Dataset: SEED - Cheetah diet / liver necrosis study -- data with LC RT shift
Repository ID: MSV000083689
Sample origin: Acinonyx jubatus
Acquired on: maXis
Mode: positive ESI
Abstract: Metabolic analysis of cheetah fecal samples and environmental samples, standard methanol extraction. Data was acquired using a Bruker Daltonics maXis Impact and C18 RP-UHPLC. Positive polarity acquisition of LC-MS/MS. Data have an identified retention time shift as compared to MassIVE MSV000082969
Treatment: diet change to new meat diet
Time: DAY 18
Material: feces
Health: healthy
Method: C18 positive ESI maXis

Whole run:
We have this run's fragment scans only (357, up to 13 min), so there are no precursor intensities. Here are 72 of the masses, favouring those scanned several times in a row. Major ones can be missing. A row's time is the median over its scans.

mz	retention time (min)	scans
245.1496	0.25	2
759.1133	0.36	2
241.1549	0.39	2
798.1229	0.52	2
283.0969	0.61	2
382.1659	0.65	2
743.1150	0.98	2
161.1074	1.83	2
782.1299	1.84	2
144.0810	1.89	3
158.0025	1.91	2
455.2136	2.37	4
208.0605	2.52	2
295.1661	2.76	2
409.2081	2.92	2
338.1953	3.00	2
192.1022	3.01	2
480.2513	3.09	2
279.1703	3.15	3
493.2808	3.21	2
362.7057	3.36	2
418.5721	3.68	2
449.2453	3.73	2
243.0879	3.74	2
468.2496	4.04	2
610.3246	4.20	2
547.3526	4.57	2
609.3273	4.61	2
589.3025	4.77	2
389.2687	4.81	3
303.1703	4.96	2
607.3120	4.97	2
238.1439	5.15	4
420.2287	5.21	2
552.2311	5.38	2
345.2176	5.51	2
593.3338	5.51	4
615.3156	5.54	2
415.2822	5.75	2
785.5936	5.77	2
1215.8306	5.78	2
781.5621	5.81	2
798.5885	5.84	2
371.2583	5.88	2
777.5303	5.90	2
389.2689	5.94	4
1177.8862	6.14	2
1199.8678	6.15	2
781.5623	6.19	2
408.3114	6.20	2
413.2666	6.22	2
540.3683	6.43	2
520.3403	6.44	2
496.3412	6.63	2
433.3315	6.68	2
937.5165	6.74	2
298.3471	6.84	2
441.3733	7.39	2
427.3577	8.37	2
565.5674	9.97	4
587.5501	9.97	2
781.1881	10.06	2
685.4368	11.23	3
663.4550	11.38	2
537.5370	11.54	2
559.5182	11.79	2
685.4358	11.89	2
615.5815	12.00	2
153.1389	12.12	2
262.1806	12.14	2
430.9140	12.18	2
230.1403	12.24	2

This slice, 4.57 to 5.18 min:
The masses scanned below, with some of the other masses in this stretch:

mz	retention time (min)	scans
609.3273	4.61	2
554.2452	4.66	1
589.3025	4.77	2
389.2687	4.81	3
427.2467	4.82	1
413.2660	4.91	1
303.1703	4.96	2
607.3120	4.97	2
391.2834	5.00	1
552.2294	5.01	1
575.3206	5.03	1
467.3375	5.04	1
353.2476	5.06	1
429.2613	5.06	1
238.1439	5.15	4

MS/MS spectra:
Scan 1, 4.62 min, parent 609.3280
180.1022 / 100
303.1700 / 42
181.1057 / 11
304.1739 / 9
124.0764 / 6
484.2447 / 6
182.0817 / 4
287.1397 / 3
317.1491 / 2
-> Ion C33H45N4O7+, likely [M+H]+ of C33H44N4O7; structure open. (p = 0.87). Class: Tetrapyrroles and derivatives.
Fragment ions:
  m/z 124.0764 C7H10NO+
  m/z 180.1022 C10H14NO2+
  m/z 303.1700 C17H23N2O3+
  m/z 484.2447 C26H34N3O6+

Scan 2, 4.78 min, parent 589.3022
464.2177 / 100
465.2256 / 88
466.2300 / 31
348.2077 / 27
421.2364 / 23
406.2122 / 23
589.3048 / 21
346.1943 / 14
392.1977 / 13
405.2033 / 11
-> Ion C33H41N4O6+, likely [M+H]+ of C33H40N4O6; structure open. (p = 0.87). Class: Tetrapyrroles and derivatives.
Fragment ions:
  m/z 346.1943 C24H26O2+•
  m/z 348.2077 C22H26N3O+
  m/z 392.1977 C23H26N3O3+
  m/z 405.2033 C21H29N2O6+
  m/z 406.2122 C24H28N3O3+
  m/z 464.2177 C26H30N3O5+
  m/z 465.2256 C26H31N3O5+•
  m/z 589.3048 C33H41N4O6+ precursor
Possible structures for C33H40N4O6 [M+H]+ (probability):
  CC=C1C(=CC2=NC(=Cc3[nH]c(CC4NC(=O)C(CC)=C4C)c(C)c3CCC(=O)O)C(CCC(=O)O)=C2C)NC(=O)C1C (in silico) 13%
  something else 87%

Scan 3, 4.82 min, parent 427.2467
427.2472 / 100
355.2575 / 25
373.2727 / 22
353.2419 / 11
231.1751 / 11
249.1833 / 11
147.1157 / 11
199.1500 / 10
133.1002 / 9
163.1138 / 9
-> Composition C24H36NaO5+; not identified further. This scan alone may not settle the call.

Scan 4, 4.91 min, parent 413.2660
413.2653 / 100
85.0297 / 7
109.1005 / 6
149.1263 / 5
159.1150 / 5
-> Best ion formula, uncertain: C24H38NaO4+. This ion alone may not settle the call.

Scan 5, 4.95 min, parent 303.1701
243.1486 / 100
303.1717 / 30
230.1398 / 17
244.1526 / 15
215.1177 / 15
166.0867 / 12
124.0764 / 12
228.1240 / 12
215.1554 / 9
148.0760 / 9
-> Ion C17H23N2O3+, likely [M+H]+ of C17H22N2O3; structure open. This scan alone may not settle the call. (p = 0.87).
Fragment ions:
  m/z 124.0764 C7H10NO+
  m/z 148.0760 C9H10NO+
  m/z 166.0867 C9H12NO2+
  m/z 215.1177 C13H15N2O+ (loss of C4H8O2)
  m/z 215.1554 C14H19N2+ (loss of C3H4O3)
  m/z 243.1486 C15H19N2O+ (loss of C2H4O2)
  m/z 303.1717 C17H23N2O3+ precursor

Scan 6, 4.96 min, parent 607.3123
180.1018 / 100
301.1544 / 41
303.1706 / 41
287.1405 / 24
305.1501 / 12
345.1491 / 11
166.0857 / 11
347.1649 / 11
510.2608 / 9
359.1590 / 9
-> Best ion formula, uncertain: C33H43N4O7+. (p = 0.82). Class: Tetrapyrroles and derivatives.
Fragment ions:
  m/z 166.0857 C9H12NO2+
  m/z 180.1018 C10H14NO2+
  m/z 287.1405 C16H19N2O3+
  m/z 301.1544 C17H21N2O3+
  m/z 303.1706 C17H23N2O3+
  m/z 305.1501 C16H21N2O4+
  m/z 345.1491 C23H21O3+
  m/z 347.1649 C23H23O3+
  m/z 510.2608 C28H36N3O6+ (loss of C5H7NO)

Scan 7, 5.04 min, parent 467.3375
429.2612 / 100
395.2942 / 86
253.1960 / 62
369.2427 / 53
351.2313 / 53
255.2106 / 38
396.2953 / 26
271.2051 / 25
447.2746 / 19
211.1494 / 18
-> Ion C27H47O6+, likely [M+H]+ of C27H46O6; structure open. (p = 0.93). Class: Steroids and steroid derivatives.
Fragment ions:
  m/z 211.1494 C16H19+
  m/z 253.1960 C19H25+
  m/z 255.2106 C19H27+
  m/z 351.2313 C24H31O2+
  m/z 369.2427 C24H33O3+
  m/z 395.2942 C27H39O2+
Possible structures for C27H46O6 [M+H]+ (probability):
  CC(CCC(O)C(C)C1CCC2C3C(O)CC4CC(O)CCC4(C)C3CC(O)C12C)C(=O)O 8%
  CC(CC(O)CC(C)C1CCC2C3C(O)CC4CC(O)CCC4(C)C3CC(O)C12C)C(=O)O 7%
  CC(CCC(O)C(C)C1C(O)CC2C3C(O)CC4CC(O)CCC4(C)C3CCC21C)C(=O)O 6%
  CC(CCCC(C)C1CCC2C3C(O)CC4CC(O)CC(O)C4(C)C3CC(O)C12C)C(=O)O 5%
  something else 74%

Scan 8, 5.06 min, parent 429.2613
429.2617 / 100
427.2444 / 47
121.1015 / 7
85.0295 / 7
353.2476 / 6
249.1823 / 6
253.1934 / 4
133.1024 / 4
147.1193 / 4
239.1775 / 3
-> Ion C24H38NaO5+, likely [M+Na]+ of C24H38O5; structure open.

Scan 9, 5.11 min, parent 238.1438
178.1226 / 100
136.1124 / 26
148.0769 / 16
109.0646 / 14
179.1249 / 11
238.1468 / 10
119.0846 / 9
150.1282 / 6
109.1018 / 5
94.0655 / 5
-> Ion C13H20NO3+, likely [M+H]+ of C13H19NO3; structure open. (p = 0.86).
Fragment ions:
  m/z 94.0655 C6H8N+
  m/z 109.0646 C7H9O+
  m/z 109.1018 C8H13+
  m/z 136.1124 C9H14N+
  m/z 148.0769 C9H10NO+ (loss of C4H10O2)
  m/z 150.1282 C10H16N+ (loss of C3H4O3)
  m/z 178.1226 C11H16NO+ (loss of C2H4O2)
  m/z 238.1468 C13H20NO3+ precursor

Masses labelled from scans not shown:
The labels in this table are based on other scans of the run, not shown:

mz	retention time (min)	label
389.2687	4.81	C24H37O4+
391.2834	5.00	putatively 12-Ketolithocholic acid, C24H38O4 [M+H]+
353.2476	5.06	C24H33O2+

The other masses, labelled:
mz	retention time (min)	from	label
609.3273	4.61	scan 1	probably C33H44N4O7 [M+H]+
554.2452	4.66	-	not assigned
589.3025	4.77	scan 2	probably C33H40N4O6 [M+H]+
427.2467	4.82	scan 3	probably C24H36NaO5+
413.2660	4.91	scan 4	tentatively C24H38NaO4+
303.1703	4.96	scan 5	probably C17H22N2O3 [M+H]+
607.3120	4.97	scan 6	tentatively C33H43N4O7+
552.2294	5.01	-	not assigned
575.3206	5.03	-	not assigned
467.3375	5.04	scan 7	probably C27H46O6 [M+H]+
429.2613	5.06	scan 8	probably C24H38O5 [M+Na]+
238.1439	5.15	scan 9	probably C13H19NO3 [M+H]+